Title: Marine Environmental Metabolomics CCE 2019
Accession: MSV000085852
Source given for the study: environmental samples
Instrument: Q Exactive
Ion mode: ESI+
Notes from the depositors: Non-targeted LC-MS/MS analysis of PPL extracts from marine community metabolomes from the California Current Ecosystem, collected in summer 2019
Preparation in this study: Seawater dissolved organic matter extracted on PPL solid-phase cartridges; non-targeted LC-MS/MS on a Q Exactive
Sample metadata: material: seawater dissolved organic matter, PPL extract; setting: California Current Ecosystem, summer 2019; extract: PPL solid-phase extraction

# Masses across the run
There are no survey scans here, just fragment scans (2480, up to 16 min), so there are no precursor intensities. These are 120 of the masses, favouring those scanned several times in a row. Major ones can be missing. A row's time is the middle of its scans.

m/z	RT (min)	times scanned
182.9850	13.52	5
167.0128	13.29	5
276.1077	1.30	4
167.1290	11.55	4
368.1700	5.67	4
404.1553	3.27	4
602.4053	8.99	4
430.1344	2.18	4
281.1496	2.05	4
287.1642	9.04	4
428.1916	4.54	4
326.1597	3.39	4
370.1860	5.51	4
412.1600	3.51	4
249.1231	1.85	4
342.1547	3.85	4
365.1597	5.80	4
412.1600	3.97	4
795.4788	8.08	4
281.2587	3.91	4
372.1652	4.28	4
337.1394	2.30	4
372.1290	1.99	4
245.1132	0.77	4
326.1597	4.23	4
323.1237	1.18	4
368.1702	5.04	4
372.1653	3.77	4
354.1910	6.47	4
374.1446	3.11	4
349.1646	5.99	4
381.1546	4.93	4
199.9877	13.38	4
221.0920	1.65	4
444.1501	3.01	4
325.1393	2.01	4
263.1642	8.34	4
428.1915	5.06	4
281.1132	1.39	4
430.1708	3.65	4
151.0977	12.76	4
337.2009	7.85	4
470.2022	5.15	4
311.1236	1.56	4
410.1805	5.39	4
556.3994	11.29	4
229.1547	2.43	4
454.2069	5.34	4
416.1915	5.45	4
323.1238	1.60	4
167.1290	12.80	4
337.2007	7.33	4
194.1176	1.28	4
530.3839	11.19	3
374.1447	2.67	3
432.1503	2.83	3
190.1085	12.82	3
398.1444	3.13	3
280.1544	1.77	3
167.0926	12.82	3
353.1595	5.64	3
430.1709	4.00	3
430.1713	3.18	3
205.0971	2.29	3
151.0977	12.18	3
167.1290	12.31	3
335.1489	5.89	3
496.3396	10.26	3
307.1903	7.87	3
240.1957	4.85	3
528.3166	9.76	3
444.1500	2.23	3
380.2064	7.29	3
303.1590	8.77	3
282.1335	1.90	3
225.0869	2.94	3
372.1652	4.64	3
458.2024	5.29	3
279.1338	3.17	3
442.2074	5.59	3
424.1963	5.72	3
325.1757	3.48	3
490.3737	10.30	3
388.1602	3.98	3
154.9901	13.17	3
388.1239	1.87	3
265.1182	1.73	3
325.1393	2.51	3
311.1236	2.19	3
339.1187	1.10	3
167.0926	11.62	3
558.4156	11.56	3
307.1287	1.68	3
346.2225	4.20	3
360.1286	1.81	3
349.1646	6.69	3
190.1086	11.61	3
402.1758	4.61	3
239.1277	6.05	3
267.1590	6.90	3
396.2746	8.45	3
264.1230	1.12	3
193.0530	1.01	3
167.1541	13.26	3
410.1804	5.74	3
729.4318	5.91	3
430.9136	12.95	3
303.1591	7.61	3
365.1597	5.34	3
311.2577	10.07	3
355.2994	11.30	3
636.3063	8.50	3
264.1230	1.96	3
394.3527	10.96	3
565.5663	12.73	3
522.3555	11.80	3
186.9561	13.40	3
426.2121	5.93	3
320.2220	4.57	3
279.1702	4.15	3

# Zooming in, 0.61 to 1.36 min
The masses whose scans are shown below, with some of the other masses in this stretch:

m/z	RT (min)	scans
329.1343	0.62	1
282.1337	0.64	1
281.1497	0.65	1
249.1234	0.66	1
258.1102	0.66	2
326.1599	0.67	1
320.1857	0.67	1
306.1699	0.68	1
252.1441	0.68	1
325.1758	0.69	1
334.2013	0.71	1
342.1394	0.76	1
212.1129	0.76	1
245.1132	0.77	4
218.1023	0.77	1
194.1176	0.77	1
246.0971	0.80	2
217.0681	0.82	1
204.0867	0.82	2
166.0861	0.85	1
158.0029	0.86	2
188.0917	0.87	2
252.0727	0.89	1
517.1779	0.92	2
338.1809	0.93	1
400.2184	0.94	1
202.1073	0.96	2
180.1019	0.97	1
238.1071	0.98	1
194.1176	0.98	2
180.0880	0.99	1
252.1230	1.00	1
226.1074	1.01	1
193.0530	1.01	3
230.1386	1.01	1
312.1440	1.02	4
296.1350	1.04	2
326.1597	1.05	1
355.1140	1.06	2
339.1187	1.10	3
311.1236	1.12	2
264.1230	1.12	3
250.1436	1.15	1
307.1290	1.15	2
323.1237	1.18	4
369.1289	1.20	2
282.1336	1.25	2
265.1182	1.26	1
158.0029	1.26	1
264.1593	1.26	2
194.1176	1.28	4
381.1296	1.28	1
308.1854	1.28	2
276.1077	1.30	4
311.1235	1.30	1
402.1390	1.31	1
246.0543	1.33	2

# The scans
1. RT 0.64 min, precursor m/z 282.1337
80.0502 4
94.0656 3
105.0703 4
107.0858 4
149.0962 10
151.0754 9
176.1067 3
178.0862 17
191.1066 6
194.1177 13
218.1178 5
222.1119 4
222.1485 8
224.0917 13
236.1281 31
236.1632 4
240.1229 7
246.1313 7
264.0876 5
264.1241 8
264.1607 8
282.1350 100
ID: Likely formula C14H19NO5 ([M+H]+, ion C14H20NO5+). Confidence 0.92.
Ranked candidates for C14H19NO5 [M+H]+:
- CC(=O)C=CC=C(C)C1CNC(C(=O)O)C1CC(=O)O (in silico) 0.22
- something else 0.78
Fragment ions:
- 80.0502 C5H6N+
- 94.0656 C6H8N+
- 105.0703 C8H9+
- 107.0858 C8H11+
- 149.0962 C10H13O+
- 151.0754 C9H11O2+
- 176.1067 C11H14NO+
- 178.0862 C10H12NO2+
- 191.1066 C12H15O2+ loss of C2H5NO3
- 194.1177 C11H16NO2+ loss of C3H4O3
- 218.1178 C13H16NO2+ loss of CH2O2 + H2O
- 224.0917 C11H14NO4+ loss of C3H6O
- 236.1281 C13H18NO3+ loss of CH2O2
- 240.1229 C12H18NO4+ loss of C2H2O
- 264.1241 C14H18NO4+ loss of H2O
- 282.1350 C14H20NO5+ precursor

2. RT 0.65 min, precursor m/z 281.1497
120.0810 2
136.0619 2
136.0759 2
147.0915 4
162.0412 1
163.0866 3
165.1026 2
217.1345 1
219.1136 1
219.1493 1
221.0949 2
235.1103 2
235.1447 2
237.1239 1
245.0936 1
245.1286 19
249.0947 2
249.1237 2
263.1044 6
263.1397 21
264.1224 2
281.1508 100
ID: Composition C14H21N2O4+; not identified further. Confidence 0.99.
Fragment ions:
- 120.0810 C8H10N+
- 136.0759 C8H10NO+
- 147.0915 C9H11N2+
- 163.0866 C9H11N2O+
- 165.1026 C9H13N2O+
- 217.1345 C13H17N2O+ loss of CH2O2 + H2O
- 219.1136 C12H15N2O2+ loss of C2H6O2
- 219.1493 C13H19N2O+ loss of CH2O3
- 235.1447 C13H19N2O2+ loss of CH2O2
- 237.1239 C12H17N2O3+ loss of C2H4O
- 245.1286 C14H17N2O2+ loss of 2 H2O
- 249.1237 C13H17N2O3+ loss of CH4O
- 263.1397 C14H19N2O3+ loss of H2O
- 281.1508 C14H21N2O4+ precursor

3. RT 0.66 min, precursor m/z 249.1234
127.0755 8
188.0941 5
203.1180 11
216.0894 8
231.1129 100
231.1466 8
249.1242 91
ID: Likely formula C13H16N2O3 ([M+H]+, ion C13H17N2O3+). Confidence 0.92.
Ranked candidates for C13H16N2O3 [M+H]+:
- Cc1c(N)c(O)c2c(C)c3n(c2c1O)CCC3O 0.05
- Cc1c(CO)c2c(n1C)C(=O)C=C(N(C)C)C2=O 0.05
- CC1=C(N2CC2)C(=O)C(CCO)=C(N2CC2)C1=O 0.03
- something else 0.87
Fragment ions:
- 127.0755 C7H11O2+
- 203.1180 C12H15N2O+ loss of CH2O2
- 231.1129 C13H15N2O2+ loss of H2O
- 249.1242 C13H17N2O3+ precursor

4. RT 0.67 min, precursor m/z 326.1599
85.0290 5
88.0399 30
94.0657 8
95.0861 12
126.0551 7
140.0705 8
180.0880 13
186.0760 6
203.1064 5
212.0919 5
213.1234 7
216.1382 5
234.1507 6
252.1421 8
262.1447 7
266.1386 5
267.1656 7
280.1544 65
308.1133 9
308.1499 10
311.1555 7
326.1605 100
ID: Likely formula C16H23NO6 ([M+H]+, ion C16H24NO6+). Confidence 0.94.
Fragment ions:
- 85.0290 C4H5O2+
- 88.0399 C3H6NO2+
- 94.0657 C6H8N+
- 95.0861 C7H11+
- 126.0551 C6H8NO2+
- 140.0705 C7H10NO2+
- 180.0880 C6H14NO5+
- 186.0760 C8H12NO4+
- 203.1064 C13H15O2+
- 212.0919 C10H14NO4+
- 216.1382 C14H18NO+
- 262.1447 C15H20NO3+ loss of CH2O2 + H2O
- 266.1386 C14H20NO4+ loss of C2H4O2
- 280.1544 C15H22NO4+ loss of CH2O2
- 308.1499 C16H22NO5+ loss of H2O
- 326.1605 C16H24NO6+ precursor

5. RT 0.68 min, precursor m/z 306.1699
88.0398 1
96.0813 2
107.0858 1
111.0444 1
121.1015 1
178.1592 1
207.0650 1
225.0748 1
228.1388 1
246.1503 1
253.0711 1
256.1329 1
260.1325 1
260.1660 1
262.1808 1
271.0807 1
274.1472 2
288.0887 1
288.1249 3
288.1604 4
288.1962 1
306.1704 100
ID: Composition C17H24NO4+; not identified further. Confidence 0.98.
Fragment ions:
- 88.0398 C3H6NO2+
- 96.0813 C6H10N+
- 107.0858 C8H11+
- 111.0444 C6H7O2+
- 178.1592 C12H20N+
- 207.0650 C11H11O4+ loss of C6H13N
- 228.1388 C15H18NO+ loss of C2H6O3
- 246.1503 C15H20NO2+ loss of C2H4O2
- 260.1660 C16H22NO2+ loss of CH2O2
- 262.1808 C16H24NO2+ loss of CO2
- 288.1604 C17H22NO3+ loss of H2O
- 306.1704 C17H24NO4+ precursor

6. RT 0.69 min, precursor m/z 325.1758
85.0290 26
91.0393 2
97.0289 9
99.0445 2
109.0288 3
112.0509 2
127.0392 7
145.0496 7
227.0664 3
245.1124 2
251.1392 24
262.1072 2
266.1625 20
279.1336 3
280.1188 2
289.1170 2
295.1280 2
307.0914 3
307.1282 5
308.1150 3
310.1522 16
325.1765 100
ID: Tentative composition C16H25N2O5+. Confidence 0.56.
Fragment ions:
- 85.0290 C4H5O2+
- 91.0393 C3H7O3+
- 97.0289 C5H5O2+
- 99.0445 C5H7O2+
- 109.0288 C6H5O2+
- 127.0392 C6H7O3+
- 145.0496 C6H9O4+
- 227.0664 C9H11N2O5+ loss of C7H14
- 251.1392 C13H19N2O3+ loss of C3H6O2
- 262.1072 C14H16NO4+
- 266.1625 C14H22N2O3+•
- 280.1188 C14H18NO5+ loss of C2H7N
- 310.1522 C15H22N2O5+•
- 325.1765 C16H25N2O5+ precursor

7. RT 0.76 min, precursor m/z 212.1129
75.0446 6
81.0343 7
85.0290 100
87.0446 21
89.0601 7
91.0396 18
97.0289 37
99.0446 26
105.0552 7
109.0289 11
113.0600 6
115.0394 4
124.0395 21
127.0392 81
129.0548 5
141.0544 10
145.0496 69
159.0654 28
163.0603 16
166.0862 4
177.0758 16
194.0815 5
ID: Composition C7H18NO6+; not identified further. Confidence 1.00.
Fragment ions:
- 75.0446 C3H7O2+
- 81.0343 C5H5O+
- 85.0290 C4H5O2+
- 87.0446 C4H7O2+
- 89.0601 C4H9O2+
- 91.0396 C3H7O3+
- 97.0289 C5H5O2+
- 99.0446 C5H7O2+
- 105.0552 C4H9O3+
- 109.0289 C6H5O2+
- 113.0600 C6H9O2+
- 127.0392 C6H7O3+
- 129.0548 C6H9O3+
- 141.0544 C7H9O3+
- 145.0496 C6H9O4+
- 159.0654 C7H11O4+ loss of 2 H2O + NH3
- 163.0603 C6H11O5+
- 177.0758 C7H13O5+ loss of H2O + NH3

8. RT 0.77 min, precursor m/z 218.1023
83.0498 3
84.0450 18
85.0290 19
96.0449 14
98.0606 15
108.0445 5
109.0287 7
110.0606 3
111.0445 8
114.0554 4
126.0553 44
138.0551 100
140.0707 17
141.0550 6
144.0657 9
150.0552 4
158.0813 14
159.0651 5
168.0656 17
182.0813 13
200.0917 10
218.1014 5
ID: Composition C9H16NO5+; not identified further. Confidence 1.00.
Fragment ions:
- 84.0450 C4H6NO+
- 85.0290 C4H5O2+
- 96.0449 C5H6NO+
- 98.0606 C5H8NO+
- 108.0445 C6H6NO+
- 109.0287 C6H5O2+
- 111.0445 C6H7O2+
- 126.0553 C6H8NO2+ loss of C3H8O3
- 138.0551 C7H8NO2+
- 140.0707 C7H10NO2+ loss of C2H6O3
- 141.0550 C7H9O3+ loss of C2H7NO2
- 144.0657 C6H10NO3+ loss of C3H6O2
- 158.0813 C7H12NO3+ loss of C2H4O2
- 159.0651 C7H11O4+ loss of C2H5NO
- 168.0656 C8H10NO3+
- 182.0813 C9H12NO3+ loss of 2 H2O
- 200.0917 C9H14NO4+ loss of H2O
- 218.1014 C9H16NO5+ precursor

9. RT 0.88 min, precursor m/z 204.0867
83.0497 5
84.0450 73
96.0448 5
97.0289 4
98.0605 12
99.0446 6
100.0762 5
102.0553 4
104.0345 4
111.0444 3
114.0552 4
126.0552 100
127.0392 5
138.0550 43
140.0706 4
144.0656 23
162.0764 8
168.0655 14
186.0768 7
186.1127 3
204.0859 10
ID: Composition C8H14NO5+; not identified further. Confidence 1.00.
Fragment ions:
- 83.0497 C5H7O+
- 84.0450 C4H6NO+
- 96.0448 C5H6NO+
- 98.0605 C5H8NO+
- 99.0446 C5H7O2+
- 100.0762 C5H10NO+
- 126.0552 C6H8NO2+ loss of C2H6O3
- 127.0392 C6H7O3+ loss of C2H7NO2
- 138.0550 C7H8NO2+
- 140.0706 C7H10NO2+ loss of CH2O2 + H2O
- 144.0656 C6H10NO3+ loss of C2H4O2
- 162.0764 C6H12NO4+ loss of C2H2O
- 168.0655 C8H10NO3+ loss of 2 H2O
- 186.0768 C8H12NO4+ loss of H2O
- 204.0859 C8H14NO5+ precursor

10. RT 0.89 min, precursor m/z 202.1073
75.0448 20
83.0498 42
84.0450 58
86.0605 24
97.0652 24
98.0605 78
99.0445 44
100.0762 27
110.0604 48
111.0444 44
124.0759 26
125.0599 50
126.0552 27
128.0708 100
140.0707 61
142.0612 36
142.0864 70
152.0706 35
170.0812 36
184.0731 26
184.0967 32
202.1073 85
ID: Composition C9H16NO4+; not identified further. Confidence 1.00.
Fragment ions:
- 75.0448 C3H7O2+
- 83.0498 C5H7O+
- 84.0450 C4H6NO+
- 86.0605 C4H8NO+
- 97.0652 C6H9O+
- 98.0605 C5H8NO+
- 99.0445 C5H7O2+
- 100.0762 C5H10NO+
- 110.0604 C6H8NO+ loss of C3H8O3
- 111.0444 C6H7O2+ loss of C3H9NO2
- 124.0759 C7H10NO+ loss of C2H6O3
- 125.0599 C7H9O2+ loss of C2H7NO2
- 126.0552 C6H8NO2+ loss of C3H8O2
- 128.0708 C6H10NO2+ loss of C3H6O2
- 140.0707 C7H10NO2+ loss of C2H6O2
- 142.0864 C7H12NO2+ loss of C2H4O2
- 152.0706 C8H10NO2+
- 170.0812 C8H12NO3+ loss of CH4O
- 184.0967 C9H14NO3+ loss of H2O
- 202.1073 C9H16NO4+ precursor

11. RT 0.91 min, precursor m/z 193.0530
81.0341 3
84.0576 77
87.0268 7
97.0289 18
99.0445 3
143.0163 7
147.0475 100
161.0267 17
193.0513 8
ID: Likely formula C7H12O4S ([M+H]+, ion C7H13O4S+). Confidence 0.94.
Fragment ions:
- 87.0268 C4H7S+
- 97.0289 C5H5O2+
- 143.0163 C6H7O2S+
- 147.0475 C6H11O2S+ loss of CH2O2
- 161.0267 C6H9O3S+ loss of CH4O
- 193.0513 C7H13O4S+ precursor

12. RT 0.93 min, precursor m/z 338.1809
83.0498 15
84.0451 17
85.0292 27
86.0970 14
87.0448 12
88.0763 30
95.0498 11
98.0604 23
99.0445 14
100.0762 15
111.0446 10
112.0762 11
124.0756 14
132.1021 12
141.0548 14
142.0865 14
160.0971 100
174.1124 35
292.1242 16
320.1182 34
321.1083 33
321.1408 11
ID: Likely formula C14H27NO8 ([M+H]+, ion C14H28NO8+). Confidence 0.93. Likely class: Organooxygen compounds.
Fragment ions:
- 83.0498 C5H7O+
- 84.0451 C4H6NO+
- 85.0292 C4H5O2+
- 86.0970 C5H12N+
- 87.0448 C4H7O2+
- 88.0763 C4H10NO+
- 95.0498 C6H7O+
- 98.0604 C5H8NO+
- 99.0445 C5H7O2+
- 100.0762 C5H10NO+
- 111.0446 C6H7O2+
- 112.0762 C6H10NO+
- 124.0756 C7H10NO+
- 132.1021 C6H14NO2+
- 141.0548 C7H9O3+
- 142.0865 C7H12NO2+
- 160.0971 C7H14NO3+
- 174.1124 C8H16NO3+

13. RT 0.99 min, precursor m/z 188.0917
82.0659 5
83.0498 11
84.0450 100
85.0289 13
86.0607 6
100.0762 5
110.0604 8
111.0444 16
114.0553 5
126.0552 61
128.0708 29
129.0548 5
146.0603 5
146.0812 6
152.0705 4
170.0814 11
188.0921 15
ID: Composition C8H14NO4+; not identified further. Confidence 1.00. Likely class: Organooxygen compounds.
Fragment ions:
- 82.0659 C5H8N+
- 83.0498 C5H7O+
- 84.0450 C4H6NO+
- 85.0289 C4H5O2+
- 86.0607 C4H8NO+
- 100.0762 C5H10NO+ loss of C3H4O3
- 110.0604 C6H8NO+ loss of C2H6O3
- 111.0444 C6H7O2+ loss of C2H7NO2
- 114.0553 C5H8NO2+ loss of C3H6O2
- 126.0552 C6H8NO2+ loss of C2H6O2
- 128.0708 C6H10NO2+ loss of C2H4O2
- 129.0548 C6H9O3+ loss of C2H5NO
- 146.0812 C6H12NO3+ loss of C2H2O
- 170.0814 C8H12NO3+ loss of H2O
- 188.0921 C8H14NO4+ precursor

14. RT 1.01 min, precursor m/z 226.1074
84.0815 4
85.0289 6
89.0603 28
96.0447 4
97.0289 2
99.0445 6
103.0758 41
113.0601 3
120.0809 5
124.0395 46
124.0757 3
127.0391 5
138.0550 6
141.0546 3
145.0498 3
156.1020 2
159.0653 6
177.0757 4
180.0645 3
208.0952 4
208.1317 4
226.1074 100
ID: Composition C11H16NO4+; not identified further. Confidence 0.99.
Fragment ions:
- 84.0815 C5H10N+
- 85.0289 C4H5O2+
- 89.0603 C4H9O2+
- 96.0447 C5H6NO+
- 97.0289 C5H5O2+
- 99.0445 C5H7O2+
- 103.0758 C5H11O2+
- 113.0601 C6H9O2+
- 120.0809 C8H10N+
- 124.0395 C6H6NO2+
- 124.0757 C7H10NO+
- 127.0391 C6H7O3+ loss of C5H9NO
- 138.0550 C7H8NO2+ loss of C4H8O2
- 141.0546 C7H9O3+ loss of C4H7NO
- 145.0498 C6H9O4+ loss of C5H7N
- 156.1020 C8H14NO2+ loss of C3H2O2
- 159.0653 C7H11O4+ loss of C4H5N
- 226.1074 C11H16NO4+ precursor

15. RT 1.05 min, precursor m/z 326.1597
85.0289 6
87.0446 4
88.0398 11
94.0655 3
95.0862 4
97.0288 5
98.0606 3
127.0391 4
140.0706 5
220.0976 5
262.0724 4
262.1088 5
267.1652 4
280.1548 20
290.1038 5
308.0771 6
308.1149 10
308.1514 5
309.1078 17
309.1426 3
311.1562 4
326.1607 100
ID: Composition C16H24NO6+; not identified further. Confidence 0.91.
Fragment ions:
- 85.0289 C4H5O2+
- 87.0446 C4H7O2+
- 88.0398 C3H6NO2+
- 94.0655 C6H8N+
- 95.0862 C7H11+
- 97.0288 C5H5O2+
- 98.0606 C5H8NO+
- 127.0391 C6H7O3+
- 140.0706 C7H10NO2+
- 220.0976 C12H14NO3+
- 262.1088 C14H16NO4+
- 280.1548 C15H22NO4+ loss of CH2O2
- 326.1607 C16H24NO6+ precursor

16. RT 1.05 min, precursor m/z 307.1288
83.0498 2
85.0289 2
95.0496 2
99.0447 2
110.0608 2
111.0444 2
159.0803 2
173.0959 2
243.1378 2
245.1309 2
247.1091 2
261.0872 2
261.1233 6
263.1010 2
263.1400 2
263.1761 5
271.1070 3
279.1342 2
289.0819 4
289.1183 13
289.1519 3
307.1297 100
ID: Composition C15H19N2O5+; not identified further. Confidence 0.97.
Fragment ions:
- 83.0498 C5H7O+
- 85.0289 C4H5O2+
- 95.0496 C6H7O+
- 99.0447 C5H7O2+
- 110.0608 C6H8NO+
- 111.0444 C6H7O2+
- 159.0803 C11H11O+
- 173.0959 C12H13O+
- 247.1091 C13H15N2O3+ loss of C2H4O2
- 261.0872 C13H13N2O4+ loss of C2H6O
- 261.1233 C14H17N2O3+ loss of CH2O2
- 263.1400 C14H19N2O3+ loss of CO2
- 279.1342 C14H19N2O4+ loss of CO
- 289.1183 C15H17N2O4+ loss of H2O
- 307.1297 C15H19N2O5+ precursor

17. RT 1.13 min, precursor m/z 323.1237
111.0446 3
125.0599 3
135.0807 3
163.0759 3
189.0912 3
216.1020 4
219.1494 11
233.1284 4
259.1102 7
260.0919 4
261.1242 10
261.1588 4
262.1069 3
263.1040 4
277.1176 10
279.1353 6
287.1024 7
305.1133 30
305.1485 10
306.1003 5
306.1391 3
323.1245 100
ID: Composition C15H19N2O6+; not identified further. Confidence 1.00.
Fragment ions:
- 111.0446 C6H7O2+
- 125.0599 C7H9O2+
- 135.0807 C9H11O+
- 163.0759 C10H11O2+
- 189.0912 C12H13O2+
- 216.1020 C13H14NO2+
- 233.1284 C13H17N2O2+ loss of C2H2O4
- 260.0919 C14H14NO4+ loss of CH5NO2
- 261.1242 C14H17N2O3+ loss of CH2O3
- 263.1040 C13H15N2O4+ loss of C2H4O2
- 279.1353 C14H19N2O4+ loss of CO2
- 287.1024 C15H15N2O4+ loss of 2 H2O
- 305.1133 C15H17N2O5+ loss of H2O
- 323.1245 C15H19N2O6+ precursor

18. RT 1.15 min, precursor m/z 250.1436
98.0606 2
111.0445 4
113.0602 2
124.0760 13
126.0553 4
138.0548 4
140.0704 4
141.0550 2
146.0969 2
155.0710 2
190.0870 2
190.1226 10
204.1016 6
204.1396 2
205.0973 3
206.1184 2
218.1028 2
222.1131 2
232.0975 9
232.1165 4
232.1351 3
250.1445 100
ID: Composition C14H20NO3+; not identified further. Confidence 1.00.
Fragment ions:
- 98.0606 C5H8NO+
- 111.0445 C6H7O2+
- 113.0602 C6H9O2+
- 124.0760 C7H10NO+
- 126.0553 C6H8NO2+
- 138.0548 C7H8NO2+
- 140.0704 C7H10NO2+
- 141.0550 C7H9O3+
- 146.0969 C10H12N+
- 155.0710 C8H11O3+ loss of C6H9N
- 190.0870 C11H12NO2+ loss of C3H8O
- 190.1226 C12H16NO+ loss of C2H4O2
- 204.1016 C12H14NO2+ loss of C2H6O
- 204.1396 C13H18NO+ loss of CH2O2
- 206.1184 C12H16NO2+ loss of C2H4O
- 222.1131 C12H16NO3+ loss of C2H4
- 250.1445 C14H20NO3+ precursor

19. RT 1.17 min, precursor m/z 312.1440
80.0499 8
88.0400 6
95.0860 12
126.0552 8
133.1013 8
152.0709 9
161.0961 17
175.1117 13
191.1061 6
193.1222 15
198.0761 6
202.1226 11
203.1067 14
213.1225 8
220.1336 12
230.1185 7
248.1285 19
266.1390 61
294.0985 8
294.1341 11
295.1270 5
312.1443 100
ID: Likely formula C15H21NO6 ([M+H]+, ion C15H22NO6+). Confidence 0.96.
Ranked candidates for C15H21NO6 [M+H]+:
- Domoic acid, CC(=CC=CC(C)C(=O)O)C1CNC(C(=O)O)C1CC(=O)O 0.27
- something else 0.73
Fragment ions:
- 80.0499 C5H6N+
- 88.0400 C3H6NO2+
- 95.0860 C7H11+
- 126.0552 C6H8NO2+
- 152.0709 C8H10NO2+
- 161.0961 C11H13O+
- 175.1117 C12H15O+
- 193.1222 C12H17O2+
- 198.0761 C9H12NO4+
- 202.1226 C13H16NO+
- 203.1067 C13H15O2+
- 220.1336 C13H18NO2+ loss of C2H4O4
- 230.1185 C14H16NO2+
- 248.1285 C14H18NO3+ loss of CH2O2 + H2O
- 266.1390 C14H20NO4+ loss of CH2O2
- 294.1341 C15H20NO5+ loss of H2O
- 312.1443 C15H22NO6+ precursor

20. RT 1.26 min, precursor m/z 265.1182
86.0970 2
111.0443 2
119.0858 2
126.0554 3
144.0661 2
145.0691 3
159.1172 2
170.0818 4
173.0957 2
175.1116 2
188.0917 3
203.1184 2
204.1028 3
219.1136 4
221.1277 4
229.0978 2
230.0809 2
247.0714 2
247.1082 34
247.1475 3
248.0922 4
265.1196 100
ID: Composition C13H17N2O4+; not identified further. Confidence 1.00.
Fragment ions:
- 86.0970 C5H12N+
- 111.0443 C6H7O2+
- 119.0858 C9H11+
- 126.0554 C6H8NO2+
- 144.0661 C6H10NO3+
- 159.1172 C12H15+
- 170.0818 C8H12NO3+ loss of C5H5NO
- 173.0957 C12H13O+ loss of CH4N2O3
- 175.1116 C12H15O+ loss of CH2N2O3
- 188.0917 C8H14NO4+ loss of C5H3N
- 203.1184 C12H15N2O+ loss of CH2O3
- 204.1028 C12H14NO2+ loss of CH3NO2
- 219.1136 C12H15N2O2+ loss of CH2O2
- 229.0978 C13H13N2O2+ loss of 2 H2O
- 230.0809 C13H12NO3+ loss of H2O + NH3
- 247.1082 C13H15N2O3+ loss of H2O
- 248.0922 C13H14NO4+ loss of NH3
- 265.1196 C13H17N2O4+ precursor

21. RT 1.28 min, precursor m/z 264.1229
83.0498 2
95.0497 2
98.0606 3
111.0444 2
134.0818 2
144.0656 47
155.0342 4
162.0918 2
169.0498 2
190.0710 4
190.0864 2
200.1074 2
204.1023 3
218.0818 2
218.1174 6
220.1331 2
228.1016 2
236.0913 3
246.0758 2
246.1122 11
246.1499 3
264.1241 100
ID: Composition C14H18NO4+; not identified further. Confidence 1.00.
Fragment ions:
- 98.0606 C5H8NO+
- 111.0444 C6H7O2+
- 144.0656 C6H10NO3+
- 155.0342 C7H7O4+
- 162.0918 C10H12NO+
- 200.1074 C13H14NO+ loss of CH2O2 + H2O
- 204.1023 C12H14NO2+ loss of C2H4O2
- 218.0818 C12H12NO3+ loss of C2H6O
- 218.1174 C13H16NO2+ loss of CH2O2
- 220.1331 C13H18NO2+ loss of CO2
- 246.1122 C14H16NO3+ loss of H2O
- 264.1241 C14H18NO4+ precursor

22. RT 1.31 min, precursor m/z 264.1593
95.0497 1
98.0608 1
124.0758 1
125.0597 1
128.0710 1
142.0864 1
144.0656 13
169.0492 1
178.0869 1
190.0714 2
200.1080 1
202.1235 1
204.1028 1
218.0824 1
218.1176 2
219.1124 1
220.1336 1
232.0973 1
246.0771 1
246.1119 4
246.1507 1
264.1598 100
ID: Composition C15H22NO3+; not identified further. Confidence 0.94.
Fragment ions:
- 95.0497 C6H7O+
- 98.0608 C5H8NO+
- 124.0758 C7H10NO+
- 125.0597 C7H9O2+
- 128.0710 C6H10NO2+
- 142.0864 C7H12NO2+
- 144.0656 C6H10NO3+
- 178.0869 C10H12NO2+ loss of C5H10O
- 200.1080 C13H14NO+
- 202.1235 C13H16NO+ loss of C2H6O2
- 204.1028 C12H14NO2+ loss of C3H8O
- 218.1176 C13H16NO2+ loss of C2H6O
- 220.1336 C13H18NO2+ loss of C2H4O
- 264.1598 C15H22NO3+ precursor

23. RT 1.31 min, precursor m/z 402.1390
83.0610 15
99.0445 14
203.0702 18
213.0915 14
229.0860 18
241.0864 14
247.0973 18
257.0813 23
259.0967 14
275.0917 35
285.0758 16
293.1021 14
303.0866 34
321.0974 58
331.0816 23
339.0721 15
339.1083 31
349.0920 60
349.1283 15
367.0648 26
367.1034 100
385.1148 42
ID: Composition C17H24NO10+; not identified further. Confidence 1.00.
Fragment ions:
- 99.0445 C5H7O2+
- 203.0702 C12H11O3+
- 213.0915 C14H13O2+
- 229.0860 C14H13O3+
- 241.0864 C15H13O3+
- 247.0973 C14H15O4+
- 257.0813 C15H13O4+
- 259.0967 C15H15O4+
- 275.0917 C15H15O5+
- 285.0758 C16H13O5+
- 293.1021 C15H17O6+
- 303.0866 C16H15O6+
- 321.0974 C16H17O7+
- 331.0816 C17H15O7+
- 339.0721 C15H15O9+
- 339.1083 C16H19O8+ loss of CH5NO2
- 349.0920 C17H17O8+ loss of 2 H2O + NH3
- 367.1034 C17H19O9+ loss of H2O + NH3
- 385.1148 C17H21O10+ loss of NH3

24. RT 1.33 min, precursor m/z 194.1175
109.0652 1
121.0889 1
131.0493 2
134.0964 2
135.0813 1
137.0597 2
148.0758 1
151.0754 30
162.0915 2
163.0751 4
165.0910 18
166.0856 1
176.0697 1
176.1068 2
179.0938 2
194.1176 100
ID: Composition C11H16NO2+; not identified further. Confidence 1.00. Likely class: Tetrahydroisoquinolines.
Fragment ions:
- 131.0493 C9H7O+
- 134.0964 C9H12N+ loss of C2H4O2
- 137.0597 C8H9O2+ loss of C3H7N
- 151.0754 C9H11O2+ loss of C2H5N
- 162.0915 C10H12NO+ loss of CH4O
- 163.0751 C10H11O2+ loss of CH5N
- 165.0910 C10H13O2+ loss of CH3N
- 176.1068 C11H14NO+ loss of H2O
- 194.1176 C11H16NO2+ precursor

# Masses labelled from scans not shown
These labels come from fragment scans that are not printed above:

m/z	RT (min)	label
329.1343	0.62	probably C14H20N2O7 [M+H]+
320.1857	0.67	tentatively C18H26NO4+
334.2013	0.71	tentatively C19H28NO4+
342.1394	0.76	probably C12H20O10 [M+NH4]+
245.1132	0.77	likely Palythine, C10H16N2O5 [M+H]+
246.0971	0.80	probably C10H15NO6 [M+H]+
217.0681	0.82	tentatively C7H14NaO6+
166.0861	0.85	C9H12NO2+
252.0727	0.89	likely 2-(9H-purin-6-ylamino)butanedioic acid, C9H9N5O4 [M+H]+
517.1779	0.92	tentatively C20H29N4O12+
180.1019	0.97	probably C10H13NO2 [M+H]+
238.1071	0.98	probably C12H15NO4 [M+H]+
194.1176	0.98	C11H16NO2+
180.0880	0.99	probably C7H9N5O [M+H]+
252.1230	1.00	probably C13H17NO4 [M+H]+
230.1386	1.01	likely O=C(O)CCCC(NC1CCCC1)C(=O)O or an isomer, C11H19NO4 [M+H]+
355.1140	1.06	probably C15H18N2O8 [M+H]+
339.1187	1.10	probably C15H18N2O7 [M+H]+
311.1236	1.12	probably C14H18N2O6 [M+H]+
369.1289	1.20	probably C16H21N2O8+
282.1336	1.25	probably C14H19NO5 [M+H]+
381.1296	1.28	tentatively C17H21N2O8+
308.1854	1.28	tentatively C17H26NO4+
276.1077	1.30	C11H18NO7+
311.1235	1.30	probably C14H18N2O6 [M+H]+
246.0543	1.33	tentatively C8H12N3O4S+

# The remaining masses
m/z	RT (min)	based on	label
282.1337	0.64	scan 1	probably C14H19NO5 [M+H]+
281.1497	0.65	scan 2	C14H21N2O4+
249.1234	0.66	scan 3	probably C13H16N2O3 [M+H]+
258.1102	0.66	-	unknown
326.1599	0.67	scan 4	probably C16H23NO6 [M+H]+
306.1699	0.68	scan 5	C17H24NO4+
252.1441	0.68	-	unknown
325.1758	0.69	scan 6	tentatively C16H25N2O5+
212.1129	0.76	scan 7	C7H18NO6+
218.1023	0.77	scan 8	C9H16NO5+
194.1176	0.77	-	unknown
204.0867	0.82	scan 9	C8H14NO5+
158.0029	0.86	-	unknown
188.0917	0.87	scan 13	C8H14NO4+
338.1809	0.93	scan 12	probably C14H27NO8 [M+H]+
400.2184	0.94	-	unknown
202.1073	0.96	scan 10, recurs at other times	C9H16NO4+ (perhaps background, or a peak's tail)
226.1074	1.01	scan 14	C11H16NO4+
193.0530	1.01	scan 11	probably C7H12O4S [M+H]+
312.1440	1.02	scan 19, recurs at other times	probably C15H21NO6 [M+H]+ (perhaps background, or a peak's tail)
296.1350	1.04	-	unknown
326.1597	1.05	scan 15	C16H24NO6+
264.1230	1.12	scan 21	C14H18NO4+
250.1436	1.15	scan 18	C14H20NO3+
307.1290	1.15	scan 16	C15H19N2O5+
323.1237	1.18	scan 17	C15H19N2O6+
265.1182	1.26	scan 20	C13H17N2O4+
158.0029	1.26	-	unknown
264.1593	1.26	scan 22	C15H22NO3+
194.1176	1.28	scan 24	C11H16NO2+
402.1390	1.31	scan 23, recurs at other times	C17H24NO10+ (perhaps background, or a peak's tail)